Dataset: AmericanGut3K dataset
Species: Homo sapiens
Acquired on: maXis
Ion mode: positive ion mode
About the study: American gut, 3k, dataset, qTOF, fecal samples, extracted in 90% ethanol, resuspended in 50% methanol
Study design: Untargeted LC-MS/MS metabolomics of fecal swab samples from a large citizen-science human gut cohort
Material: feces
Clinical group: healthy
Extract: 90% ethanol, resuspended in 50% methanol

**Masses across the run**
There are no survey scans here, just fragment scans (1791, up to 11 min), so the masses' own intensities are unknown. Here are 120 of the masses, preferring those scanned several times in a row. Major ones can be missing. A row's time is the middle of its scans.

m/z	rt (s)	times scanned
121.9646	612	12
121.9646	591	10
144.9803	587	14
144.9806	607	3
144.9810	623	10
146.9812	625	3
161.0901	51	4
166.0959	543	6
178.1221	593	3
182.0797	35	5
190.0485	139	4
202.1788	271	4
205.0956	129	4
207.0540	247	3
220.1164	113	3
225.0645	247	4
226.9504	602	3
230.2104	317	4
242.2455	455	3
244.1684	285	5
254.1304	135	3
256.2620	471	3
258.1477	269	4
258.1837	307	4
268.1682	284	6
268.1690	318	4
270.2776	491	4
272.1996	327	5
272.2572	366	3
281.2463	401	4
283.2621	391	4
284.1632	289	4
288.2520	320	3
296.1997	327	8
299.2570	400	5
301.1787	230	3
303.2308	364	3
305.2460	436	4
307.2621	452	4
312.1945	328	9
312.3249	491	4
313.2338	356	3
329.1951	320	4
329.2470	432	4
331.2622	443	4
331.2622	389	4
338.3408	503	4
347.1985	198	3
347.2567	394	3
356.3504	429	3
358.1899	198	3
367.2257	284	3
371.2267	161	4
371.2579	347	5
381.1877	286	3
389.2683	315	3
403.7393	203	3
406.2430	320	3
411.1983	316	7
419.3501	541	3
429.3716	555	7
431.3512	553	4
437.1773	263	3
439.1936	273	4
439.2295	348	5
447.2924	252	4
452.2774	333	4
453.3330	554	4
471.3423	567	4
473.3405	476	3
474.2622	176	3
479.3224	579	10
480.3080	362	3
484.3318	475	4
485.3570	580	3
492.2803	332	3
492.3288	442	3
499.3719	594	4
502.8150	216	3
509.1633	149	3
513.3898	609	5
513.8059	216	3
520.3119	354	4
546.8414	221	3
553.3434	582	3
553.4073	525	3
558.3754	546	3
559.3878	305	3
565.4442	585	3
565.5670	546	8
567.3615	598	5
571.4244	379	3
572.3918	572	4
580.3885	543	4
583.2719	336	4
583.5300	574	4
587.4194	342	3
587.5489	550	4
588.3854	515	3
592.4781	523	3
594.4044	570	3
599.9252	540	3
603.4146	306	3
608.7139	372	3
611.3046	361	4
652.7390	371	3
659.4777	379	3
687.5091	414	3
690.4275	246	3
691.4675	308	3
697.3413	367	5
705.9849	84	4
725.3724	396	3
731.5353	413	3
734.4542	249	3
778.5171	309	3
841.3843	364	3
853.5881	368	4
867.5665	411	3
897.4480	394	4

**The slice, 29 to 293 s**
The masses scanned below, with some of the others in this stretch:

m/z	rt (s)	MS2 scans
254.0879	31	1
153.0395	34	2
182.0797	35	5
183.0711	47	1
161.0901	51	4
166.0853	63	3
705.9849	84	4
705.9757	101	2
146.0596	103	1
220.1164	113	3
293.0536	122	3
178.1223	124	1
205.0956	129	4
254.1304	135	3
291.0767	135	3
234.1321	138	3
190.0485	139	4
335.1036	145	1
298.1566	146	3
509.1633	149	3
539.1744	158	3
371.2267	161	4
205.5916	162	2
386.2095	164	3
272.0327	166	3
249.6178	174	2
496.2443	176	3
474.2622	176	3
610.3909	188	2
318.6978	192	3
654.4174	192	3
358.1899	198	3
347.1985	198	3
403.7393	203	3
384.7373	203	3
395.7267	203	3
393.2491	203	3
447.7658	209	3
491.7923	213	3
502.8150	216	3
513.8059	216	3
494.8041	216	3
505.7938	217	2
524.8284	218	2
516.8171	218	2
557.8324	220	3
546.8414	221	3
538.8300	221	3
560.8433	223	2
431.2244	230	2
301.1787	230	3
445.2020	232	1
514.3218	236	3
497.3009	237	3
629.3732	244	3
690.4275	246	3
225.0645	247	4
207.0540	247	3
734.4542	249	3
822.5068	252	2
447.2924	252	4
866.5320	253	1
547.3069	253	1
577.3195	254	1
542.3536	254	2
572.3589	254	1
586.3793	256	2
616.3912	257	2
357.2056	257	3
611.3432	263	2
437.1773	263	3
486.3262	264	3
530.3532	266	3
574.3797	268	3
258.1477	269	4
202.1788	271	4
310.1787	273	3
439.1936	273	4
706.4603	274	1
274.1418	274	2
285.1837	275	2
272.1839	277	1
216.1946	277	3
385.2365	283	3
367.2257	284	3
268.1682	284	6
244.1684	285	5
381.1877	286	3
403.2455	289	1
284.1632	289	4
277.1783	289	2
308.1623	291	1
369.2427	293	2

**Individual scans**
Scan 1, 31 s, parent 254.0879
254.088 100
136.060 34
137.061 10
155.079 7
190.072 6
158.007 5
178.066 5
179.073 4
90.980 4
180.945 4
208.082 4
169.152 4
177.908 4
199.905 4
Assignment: Best ion formula, uncertain: C9H12N5O4+.
Fragment ions: 190.072 = C8H8N5O+ loss of CH2O2 + H2O; 208.082 = C8H10N5O2+ loss of CH2O2; 254.088 = C9H12N5O4+ (precursor)

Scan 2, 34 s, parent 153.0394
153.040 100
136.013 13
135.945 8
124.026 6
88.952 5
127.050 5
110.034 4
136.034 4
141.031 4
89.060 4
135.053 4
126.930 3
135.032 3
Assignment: C5H5N4O2+; most likely C5H4N4O2 as [M+H]+. No structure assigned.

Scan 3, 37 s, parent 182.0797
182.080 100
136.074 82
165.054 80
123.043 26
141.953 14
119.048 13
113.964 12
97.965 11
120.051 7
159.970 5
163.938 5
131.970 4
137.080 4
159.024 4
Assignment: Mass differences fit NH3 to 165.054, CH2O2 to 136.074. Ranked ion formulas (unconfirmed): C9H12NO3+, score 0.87. If right, neutral C9H11NO3, [M+H]+. If C9H12NO3+: assigned product ions: 165.054 C9H9O3+, 136.074 C8H10NO+, 123.043 C7H7O2+, 119.048 C8H7O+.

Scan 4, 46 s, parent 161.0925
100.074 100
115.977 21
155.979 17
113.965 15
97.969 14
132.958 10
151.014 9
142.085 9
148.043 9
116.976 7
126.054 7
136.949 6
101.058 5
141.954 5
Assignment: Tentatively N-carbamoyl-valine, CC(C)C(NC(N)=O)C(=O)O (C6H12N2O3, [M+H]+). A better scan would help confirm this.
Structure candidates for C6H12N2O3 [M+H]+, most likely first: N-carbamoyl-valine, CC(C)C(NC(N)=O)C(=O)O, p=58%; other, p=42%
Fragment ions: 100.074 = C5H10NO+ loss of CH3NO2; 101.058 = C5H9O2+ loss of CH4N2O; 126.054 = C6H8NO2+ loss of H2O + NH3

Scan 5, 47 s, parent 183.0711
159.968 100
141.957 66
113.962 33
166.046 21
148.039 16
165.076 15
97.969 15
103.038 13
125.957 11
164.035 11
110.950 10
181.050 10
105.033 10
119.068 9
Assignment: Elutes with scan 4, and together they fit one molecule, C6H12N2O3, as [M+H]+ there and [M+Na]+ here. Without that clue: Reads as inorganic or metal-containing ion. A better scan would help confirm this.

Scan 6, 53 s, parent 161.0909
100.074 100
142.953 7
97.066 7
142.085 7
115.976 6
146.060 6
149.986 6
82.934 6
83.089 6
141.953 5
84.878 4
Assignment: Best ion formula, uncertain: C6H13N2O3+.
Structure candidates for C6H12N2O3 [M+H]+, most likely first: 5-(carbamoylamino)pentanoic acid, NC(=O)NCCCCC(=O)O, p=20%; other, p=80%
Fragment ions: 100.074 = C5H10NO+ loss of CH3NO2

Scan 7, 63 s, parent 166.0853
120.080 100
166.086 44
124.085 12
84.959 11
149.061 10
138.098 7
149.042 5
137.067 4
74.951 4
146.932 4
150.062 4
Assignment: [M+H]+ of C9H11NO2, probably Phenylalanine, NC(Cc1ccccc1)C(=O)O. A better scan would help confirm this.
Structure candidates for C9H11NO2 [M+H]+, most likely first: Phenylalanine, NC(Cc1ccccc1)C(=O)O, p=79%; other, p=21%
Fragment ions: 120.080 = C8H10N+ phenylalanine immonium; 166.086 = C9H12NO2+ (precursor)

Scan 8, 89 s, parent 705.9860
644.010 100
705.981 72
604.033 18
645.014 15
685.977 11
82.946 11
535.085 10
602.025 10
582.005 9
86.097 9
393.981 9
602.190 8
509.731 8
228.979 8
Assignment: Mass differences fit HF to 685.977. By mass alone: 86.097 C5H12N+.

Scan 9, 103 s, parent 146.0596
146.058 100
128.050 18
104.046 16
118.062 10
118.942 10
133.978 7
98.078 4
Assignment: Best ion formula, uncertain: C9H8NO+. A better scan would help confirm this.

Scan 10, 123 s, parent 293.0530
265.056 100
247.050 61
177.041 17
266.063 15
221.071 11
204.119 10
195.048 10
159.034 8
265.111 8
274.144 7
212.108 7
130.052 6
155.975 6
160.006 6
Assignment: Reads as metal adduct ion.

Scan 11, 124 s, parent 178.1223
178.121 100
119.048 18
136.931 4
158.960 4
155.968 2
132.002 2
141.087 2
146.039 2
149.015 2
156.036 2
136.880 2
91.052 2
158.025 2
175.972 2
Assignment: Best ion formula, uncertain: C11H16NO+.

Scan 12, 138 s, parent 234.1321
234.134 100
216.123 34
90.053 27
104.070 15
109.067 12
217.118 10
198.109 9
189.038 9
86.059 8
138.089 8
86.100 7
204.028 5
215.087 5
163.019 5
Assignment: The ion is C10H20NO5+.

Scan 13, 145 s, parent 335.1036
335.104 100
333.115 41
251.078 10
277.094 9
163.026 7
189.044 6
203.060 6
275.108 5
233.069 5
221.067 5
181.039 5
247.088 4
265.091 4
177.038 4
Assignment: Mass differences fit C5H8O4 to 203.060, C6H10O4 to 189.044.

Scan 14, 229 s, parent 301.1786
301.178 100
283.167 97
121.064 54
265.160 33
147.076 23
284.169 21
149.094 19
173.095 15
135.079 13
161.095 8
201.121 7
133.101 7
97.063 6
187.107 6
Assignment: C19H25O3+; most likely C19H24O3 as [M+H]+. No structure assigned.
Structure candidates for C19H24O3 [M+H]+, most likely first: CC12C=CC(=O)C=C1CCC1C2C(O)CC2(C)C(=O)CCC12, p=15%; CC12C=CC(=O)CC1=CC(O)C1C2CCC2(C)C(=O)CCC12, p=4%; CC12C=CC(=O)C=C1CCC1C2CC(O)C2(C)C(=O)CCC12, p=3%; 14-Hydroxyandrosta-1,4-diene-3,17-dione, CC12C=CC(=O)C=C1CCC1C2CCC2(C)C(=O)CCC12O, p=3%; other, p=75%
Fragment ions: 97.063 = C6H9O+; 121.064 = C8H9O+; 133.101 = C10H13+; 135.079 = C9H11O+; 149.094 = C10H13O+; 161.095 = C11H13O+; 173.095 = C12H13O+; 283.167 = C19H23O2+ loss of H2O; 301.178 = C19H25O3+ (precursor)

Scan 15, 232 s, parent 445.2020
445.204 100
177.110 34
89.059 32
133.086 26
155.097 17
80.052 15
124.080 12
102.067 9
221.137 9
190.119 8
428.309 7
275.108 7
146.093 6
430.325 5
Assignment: By mass alone: 89.059 C4H9O2+. Often a marker: 89.059 (polyethylene glycol unit); isomers are possible.

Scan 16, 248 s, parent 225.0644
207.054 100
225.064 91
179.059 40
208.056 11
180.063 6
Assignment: Best structure, with high confidence: phenazine-1-carboxylic acid, O=C(O)c1cccc2nc3ccccc3nc12 (C13H8N2O2, [M+H]+). Likely class: Diazanaphthalenes.
Structure candidates for C13H8N2O2 [M+H]+, most likely first: phenazine-1-carboxylic acid, O=C(O)c1cccc2nc3ccccc3nc12, p=95%; other, p=5%
Fragment ions: 179.059 = C12H7N2+ loss of CH2O2; 207.054 = C13H7N2O+ loss of H2O; 225.064 = C13H9N2O2+ (precursor)

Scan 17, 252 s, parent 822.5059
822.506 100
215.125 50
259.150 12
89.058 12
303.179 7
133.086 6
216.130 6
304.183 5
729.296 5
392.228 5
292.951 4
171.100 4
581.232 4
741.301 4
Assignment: C37H76NO18+; most likely C37H72O18 as [M+NH4]+. No structure assigned. A better scan would help confirm this.
Structure candidates for C37H72O18 [M+NH4]+, most likely first: O=C(O)CCCCCCCC(=O)OCCOCCOCCOCCOCCOCCOCCOCCOCCOCCOCCOCCOCCOCCO (in silico), p=14%; other, p=86%
Fragment ions: 89.058 = C4H9O2+; 133.086 = C6H13O3+; 171.100 = C9H15O3+; 215.125 = C11H19O4+; 259.150 = C13H23O5+; 303.179 = C15H27O6+; 822.506 = C37H76NO18+ (precursor)

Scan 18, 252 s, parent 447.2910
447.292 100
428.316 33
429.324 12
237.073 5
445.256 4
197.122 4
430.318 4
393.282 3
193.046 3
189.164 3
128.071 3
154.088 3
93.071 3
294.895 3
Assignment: Best ion formula, uncertain: C21H44NaO8+. Another ion of the same compound would help confirm this.

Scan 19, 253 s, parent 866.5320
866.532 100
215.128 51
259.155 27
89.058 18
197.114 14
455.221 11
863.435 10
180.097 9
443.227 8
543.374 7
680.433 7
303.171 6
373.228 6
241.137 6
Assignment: The ion is C39H80NO19+. A better scan would help confirm this.
Fragment ions: 89.058 = C4H9O2+; 215.128 = C11H19O4+; 303.171 = C22H23O+; 543.374 = C26H55O11+; 866.532 = C39H80NO19+ (precursor)

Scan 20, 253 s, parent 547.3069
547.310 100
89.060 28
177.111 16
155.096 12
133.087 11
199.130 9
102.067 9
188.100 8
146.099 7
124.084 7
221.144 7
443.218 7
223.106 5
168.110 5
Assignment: By mass alone: 89.060 C4H9O2+. Often a marker: 89.060 (polyethylene glycol unit); isomers are possible.

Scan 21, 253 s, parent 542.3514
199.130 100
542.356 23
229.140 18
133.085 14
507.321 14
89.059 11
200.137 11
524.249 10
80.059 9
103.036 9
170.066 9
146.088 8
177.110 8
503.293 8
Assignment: Best ion formula, uncertain: C25H52NO11+. A better scan would help confirm this.
Fragment ions: 89.059 = C4H9O2+; 133.085 = C6H13O3+; 177.110 = C8H17O4+; 199.130 = C11H19O3+; 229.140 = C12H21O4+; 542.356 = C25H52NO11+ (precursor)

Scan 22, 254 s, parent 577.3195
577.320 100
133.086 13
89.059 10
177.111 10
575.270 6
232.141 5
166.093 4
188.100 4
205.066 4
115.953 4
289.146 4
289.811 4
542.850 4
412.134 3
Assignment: Best ion formula, uncertain: C28H49O12+. A better scan would help confirm this.

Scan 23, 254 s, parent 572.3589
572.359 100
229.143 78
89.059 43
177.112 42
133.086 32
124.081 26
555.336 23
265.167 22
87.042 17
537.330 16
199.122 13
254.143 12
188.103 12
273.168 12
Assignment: Best ion formula, uncertain: C26H54NO12+. A better scan would help confirm this.
Fragment ions: 87.042 = C4H7O2+; 89.059 = C4H9O2+; 133.086 = C6H13O3+; 177.112 = C8H17O4+; 229.143 = C12H21O4+; 273.168 = C14H25O5+; 555.336 = C26H51O12+ loss of NH3; 572.359 = C26H54NO12+ (precursor)

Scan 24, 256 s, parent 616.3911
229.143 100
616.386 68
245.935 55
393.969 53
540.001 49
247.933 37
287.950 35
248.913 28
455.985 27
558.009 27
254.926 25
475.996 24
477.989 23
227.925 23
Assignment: Best ion formula, uncertain: C28H58NO13+. A better scan would help confirm this. Much of the strong signal is not assigned to this ion.

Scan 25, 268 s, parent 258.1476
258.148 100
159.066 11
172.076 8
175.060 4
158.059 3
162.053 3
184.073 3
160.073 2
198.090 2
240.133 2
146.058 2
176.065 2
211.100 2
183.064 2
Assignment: C16H20NO2+; most likely C16H19NO2 as [M+H]+. No structure assigned.
Fragment ions: 146.058 = C9H8NO+; 158.059 = C10H8NO+; 160.073 = C10H10NO+ loss of C6H10O; 162.053 = C9H8NO2+ loss of C7H12; 172.076 = C11H10NO+ loss of C5H10O; 198.090 = C13H12NO+ loss of C3H8O; 258.148 = C16H20NO2+ (precursor)

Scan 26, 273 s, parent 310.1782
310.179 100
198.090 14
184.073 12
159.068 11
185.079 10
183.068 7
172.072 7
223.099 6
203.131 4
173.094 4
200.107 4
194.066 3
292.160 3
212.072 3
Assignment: Ranked ion formulas (unconfirmed): C20H24NO2+, score 0.85. If C20H24NO2+: peaks explained: 200.107 C13H14NO+, 198.090 C13H12NO+, 173.094 C12H13O+.

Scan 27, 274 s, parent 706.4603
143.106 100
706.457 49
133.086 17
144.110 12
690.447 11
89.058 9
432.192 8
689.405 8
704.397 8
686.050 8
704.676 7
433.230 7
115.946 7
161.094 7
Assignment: Best ion formula, uncertain: C32H68NO15+. A better scan would help confirm this.
Fragment ions: 89.058 = C4H9O2+; 133.086 = C6H13O3+; 143.106 = C8H15O2+; 161.094 = C11H13O+; 706.457 = C32H68NO15+ (precursor)

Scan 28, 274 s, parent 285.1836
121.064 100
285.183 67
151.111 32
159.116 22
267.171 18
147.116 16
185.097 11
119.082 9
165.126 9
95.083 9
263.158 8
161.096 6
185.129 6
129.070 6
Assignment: Likely Androsta-1,4-Dien-3,17-Dione, CC12C=CC(=O)C=C1CCC1C2CCC2(C)C(=O)CCC12 or a close isomer (C19H24O2, [M+H]+).
Structure candidates, most likely first: Androsta-1,4-Dien-3,17-Dione, CC12C=CC(=O)C=C1CCC1C2CCC2(C)C(=O)CCC12 as [M+H]+, p=35%; CC12CCC3C(CCC4=CC(=O)C=CC43C)C1CC(=O)C2 as [M+H]+, p=17%; CC12C=CC(=O)C=C1CCC1C2CCC2(C)C(O)CCC12O as [M+H-H2O]+, p=9%; CC12C=CC(=O)C=C1CCC1C2CCC2(C)C(O)=CCC12 as [M+H]+, p=8%; other, p=31%
Fragment ions: 121.064 = C8H9O+; 129.070 = C10H9+; 147.116 = C11H15+; 151.111 = C10H15O+; 159.116 = C12H15+; 161.096 = C11H13O+; 165.126 = C11H17O+; 185.129 = C14H17+; 267.171 = C19H23O+ loss of H2O; 285.183 = C19H25O2+ (precursor)

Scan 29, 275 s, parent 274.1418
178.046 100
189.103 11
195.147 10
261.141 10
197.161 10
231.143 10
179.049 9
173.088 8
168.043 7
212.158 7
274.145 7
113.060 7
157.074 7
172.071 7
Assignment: The ion is C16H20NO3+. A better scan would help confirm this. Much of the strong signal is not assigned to this ion.

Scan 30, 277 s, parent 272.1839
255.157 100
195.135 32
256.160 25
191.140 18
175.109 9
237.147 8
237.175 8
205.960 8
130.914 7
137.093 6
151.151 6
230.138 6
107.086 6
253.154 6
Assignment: Mass differences fit NH3 to 255.157. Ranked ion formulas (unconfirmed): C14H26NO4+, score 0.78. If C14H26NO4+: assigned product ions: 255.157 C14H23O4+, 237.147 C14H21O3+, 230.138 C11H20NO4+, 195.135 C12H19O2+, 191.140 C13H19O+, 175.109 C12H15O+.

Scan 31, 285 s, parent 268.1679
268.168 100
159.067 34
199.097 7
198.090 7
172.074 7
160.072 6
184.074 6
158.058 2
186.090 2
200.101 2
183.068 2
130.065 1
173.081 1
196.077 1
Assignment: C18H22NO+; most likely C18H21NO as [M+H]+. No structure assigned. Likely class: Quinolines and derivatives.
Fragment ions: 158.058 = C10H8NO+; 172.074 = C11H10NO+ loss of C7H12; 186.090 = C12H12NO+ loss of C6H10; 198.090 = C13H12NO+ loss of C5H10; 268.168 = C18H22NO+ (precursor)

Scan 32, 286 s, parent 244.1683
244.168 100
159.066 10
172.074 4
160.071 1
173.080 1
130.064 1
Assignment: Best structure, with high confidence: HHQ, CCCCCCCc1cc(=O)c2ccccc2[nH]1 (C16H21NO, [M+H]+). Likely class: Quinolines and derivatives.
Structure candidates for C16H21NO [M+H]+, most likely first: HHQ, CCCCCCCc1cc(=O)c2ccccc2[nH]1, p=100%; other, p=0%
Fragment ions: 130.064 = C9H8N+; 172.074 = C11H10NO+ loss of C5H12; 244.168 = C16H22NO+ (precursor)

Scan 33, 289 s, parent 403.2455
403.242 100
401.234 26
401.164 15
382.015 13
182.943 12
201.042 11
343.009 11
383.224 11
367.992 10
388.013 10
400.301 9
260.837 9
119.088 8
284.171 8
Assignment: Best ion formula, uncertain: C24H35O5+. Another ion of the same compound would help confirm this.

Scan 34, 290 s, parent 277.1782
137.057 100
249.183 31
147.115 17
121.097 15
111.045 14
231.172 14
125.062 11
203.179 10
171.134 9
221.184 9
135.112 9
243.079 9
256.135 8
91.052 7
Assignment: The ion is C17H25O3+.
Fragment ions: 111.045 = C6H7O2+; 137.057 = C8H9O2+; 147.115 = C11H15+; 203.179 = C15H23+ loss of C2H2O3; 231.172 = C16H23O+ loss of CH2O2; 249.183 = C16H25O2+ loss of CO

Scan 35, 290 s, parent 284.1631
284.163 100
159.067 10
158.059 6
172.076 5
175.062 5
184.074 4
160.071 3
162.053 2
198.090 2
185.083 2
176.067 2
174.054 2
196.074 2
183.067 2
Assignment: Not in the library, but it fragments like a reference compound (CCCCCC=CCc1c(C)c(O)c2ccccc2[n+]1[O-]) offset by -2.0157 = -H2. So [M+H]+ of C18H21NO2. Reads as two fewer hydrogens (one more ring or double bond). Treat the relationship as a lead only.
Fragment ions: 158.059 = C10H8NO+; 162.053 = C9H8NO2+; 172.076 = C11H10NO+; 174.054 = C10H8NO2+; 196.074 = C13H10NO+ loss of C5H12O; 198.090 = C13H12NO+ loss of C5H10O; 284.163 = C18H22NO2+ (precursor)

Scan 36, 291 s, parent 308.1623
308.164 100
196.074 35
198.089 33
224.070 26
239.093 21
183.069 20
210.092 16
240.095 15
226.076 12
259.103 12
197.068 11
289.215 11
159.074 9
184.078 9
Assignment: Best ion formula, uncertain: C20H22NO2+.

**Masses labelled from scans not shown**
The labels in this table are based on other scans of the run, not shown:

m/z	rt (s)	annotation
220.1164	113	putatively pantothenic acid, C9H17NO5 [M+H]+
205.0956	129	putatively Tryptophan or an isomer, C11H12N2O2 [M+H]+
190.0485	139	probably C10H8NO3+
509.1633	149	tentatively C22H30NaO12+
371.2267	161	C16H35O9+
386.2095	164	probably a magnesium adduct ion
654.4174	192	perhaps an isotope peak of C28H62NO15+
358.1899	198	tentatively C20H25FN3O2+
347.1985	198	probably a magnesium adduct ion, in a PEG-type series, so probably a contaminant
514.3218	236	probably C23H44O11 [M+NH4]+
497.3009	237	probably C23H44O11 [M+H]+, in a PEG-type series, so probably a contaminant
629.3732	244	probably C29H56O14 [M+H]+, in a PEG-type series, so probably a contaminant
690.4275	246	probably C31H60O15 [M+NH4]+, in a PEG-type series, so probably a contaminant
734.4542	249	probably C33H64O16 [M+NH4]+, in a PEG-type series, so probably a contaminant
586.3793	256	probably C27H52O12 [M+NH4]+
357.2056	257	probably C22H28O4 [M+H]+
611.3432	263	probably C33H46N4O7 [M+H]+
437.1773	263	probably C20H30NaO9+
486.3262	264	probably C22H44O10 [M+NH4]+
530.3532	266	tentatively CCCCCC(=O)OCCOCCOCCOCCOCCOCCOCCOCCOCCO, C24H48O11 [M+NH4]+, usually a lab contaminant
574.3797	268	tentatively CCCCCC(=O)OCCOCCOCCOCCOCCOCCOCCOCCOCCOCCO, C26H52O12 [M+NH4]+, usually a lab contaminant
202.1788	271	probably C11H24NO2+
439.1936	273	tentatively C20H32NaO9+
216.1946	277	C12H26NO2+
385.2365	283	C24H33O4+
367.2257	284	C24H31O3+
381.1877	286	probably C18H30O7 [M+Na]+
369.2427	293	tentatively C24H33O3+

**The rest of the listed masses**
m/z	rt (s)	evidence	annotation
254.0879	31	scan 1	tentatively C9H12N5O4+
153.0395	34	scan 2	probably C5H4N4O2 [M+H]+
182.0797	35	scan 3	unlabelled
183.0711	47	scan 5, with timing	probably [M+Na]+ of the molecule that gives 161.0901 (tentatively N-carbamoyl-valine)
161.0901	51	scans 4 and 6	tentatively N-carbamoyl-valine, C6H12N2O3 [M+H]+
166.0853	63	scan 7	likely Phenylalanine, C9H11NO2 [M+H]+
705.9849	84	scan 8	unlabelled
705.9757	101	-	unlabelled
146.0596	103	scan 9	tentatively C9H8NO+
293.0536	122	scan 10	probably a metal adduct ion
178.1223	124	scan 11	tentatively C11H16NO+
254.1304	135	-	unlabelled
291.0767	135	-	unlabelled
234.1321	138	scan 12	probably C10H20NO5+
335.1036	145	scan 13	unlabelled
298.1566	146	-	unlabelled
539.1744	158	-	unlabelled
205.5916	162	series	probably an ethoxylated polymer, one of a series 44.026 Da apart in neutral mass
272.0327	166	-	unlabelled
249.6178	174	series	probably an ethoxylated polymer, one of a series 44.026 Da apart in neutral mass
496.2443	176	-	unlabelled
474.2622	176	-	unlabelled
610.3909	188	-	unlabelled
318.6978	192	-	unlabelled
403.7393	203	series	probably an ethoxylated polymer, one of a series 44.026 Da apart in neutral mass
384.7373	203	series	probably an ethoxylated polymer, one of a series 44.026 Da apart in neutral mass
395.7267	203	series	probably an ethoxylated polymer, one of a series 44.026 Da apart in neutral mass
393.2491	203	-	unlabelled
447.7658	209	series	probably an ethoxylated polymer, one of a series 44.026 Da apart in neutral mass
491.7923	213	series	probably an ethoxylated polymer, one of a series 44.026 Da apart in neutral mass
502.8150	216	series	probably an ethoxylated polymer, one of a series 44.026 Da apart in neutral mass
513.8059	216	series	probably an ethoxylated polymer, one of a series 44.026 Da apart in neutral mass
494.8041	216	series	probably an ethoxylated polymer, one of a series 44.026 Da apart in neutral mass
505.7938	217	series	probably an ethoxylated polymer, one of a series 44.026 Da apart in neutral mass
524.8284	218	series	probably an ethoxylated polymer, one of a series 44.026 Da apart in neutral mass
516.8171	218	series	probably an ethoxylated polymer, one of a series 44.026 Da apart in neutral mass
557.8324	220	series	probably an ethoxylated polymer, one of a series 44.026 Da apart in neutral mass
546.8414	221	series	probably an ethoxylated polymer, one of a series 44.026 Da apart in neutral mass
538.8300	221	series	probably an ethoxylated polymer, one of a series 44.026 Da apart in neutral mass
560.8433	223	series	probably an ethoxylated polymer, one of a series 44.026 Da apart in neutral mass
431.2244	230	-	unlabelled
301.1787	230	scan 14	probably C19H24O3 [M+H]+
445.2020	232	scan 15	unlabelled
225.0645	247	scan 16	phenazine-1-carboxylic acid, C13H8N2O2 [M+H]+
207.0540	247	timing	probably [M+H-H2O]+ of the molecule that gives 225.0645 (phenazine-1-carboxylic acid)
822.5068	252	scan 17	probably C37H72O18 [M+NH4]+, in a PEG-type series, so probably a contaminant
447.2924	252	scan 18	tentatively C21H44NaO8+
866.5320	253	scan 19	probably C39H80NO19+, in a PEG-type series, so probably a contaminant
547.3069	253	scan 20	unlabelled
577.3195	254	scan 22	tentatively C28H49O12+
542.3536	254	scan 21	tentatively C25H52NO11+
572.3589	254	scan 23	tentatively C26H54NO12+
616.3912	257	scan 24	tentatively C28H58NO13+ (the spectrum may be mixed)
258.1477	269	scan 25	probably C16H19NO2 [M+H]+
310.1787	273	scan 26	unlabelled
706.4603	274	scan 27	tentatively C32H68NO15+
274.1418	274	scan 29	probably C16H20NO3+ (the spectrum may be mixed)
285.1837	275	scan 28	likely Androsta-1,4-Dien-3,17-Dione or an isomer, C19H24O2 [M+H]+
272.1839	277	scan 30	unlabelled
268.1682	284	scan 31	probably C18H21NO [M+H]+
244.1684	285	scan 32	HHQ, C16H21NO [M+H]+
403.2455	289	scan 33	tentatively C24H35O5+
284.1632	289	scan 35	probably C18H21NO2 [M+H]+
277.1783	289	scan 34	C17H25O3+
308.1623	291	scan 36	tentatively C20H22NO2+

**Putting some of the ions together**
- At 51 s, 2 masses probably come from one molecule, tentatively N-carbamoyl-valine (C6H12N2O3): 161.0901 [M+H]+ and 183.0711 [M+Na]+.
- At 247 s, 2 masses probably come from one molecule, phenazine-1-carboxylic acid (C13H8N2O2): 225.0645 [M+H]+ and 207.0540 [M+H-H2O]+.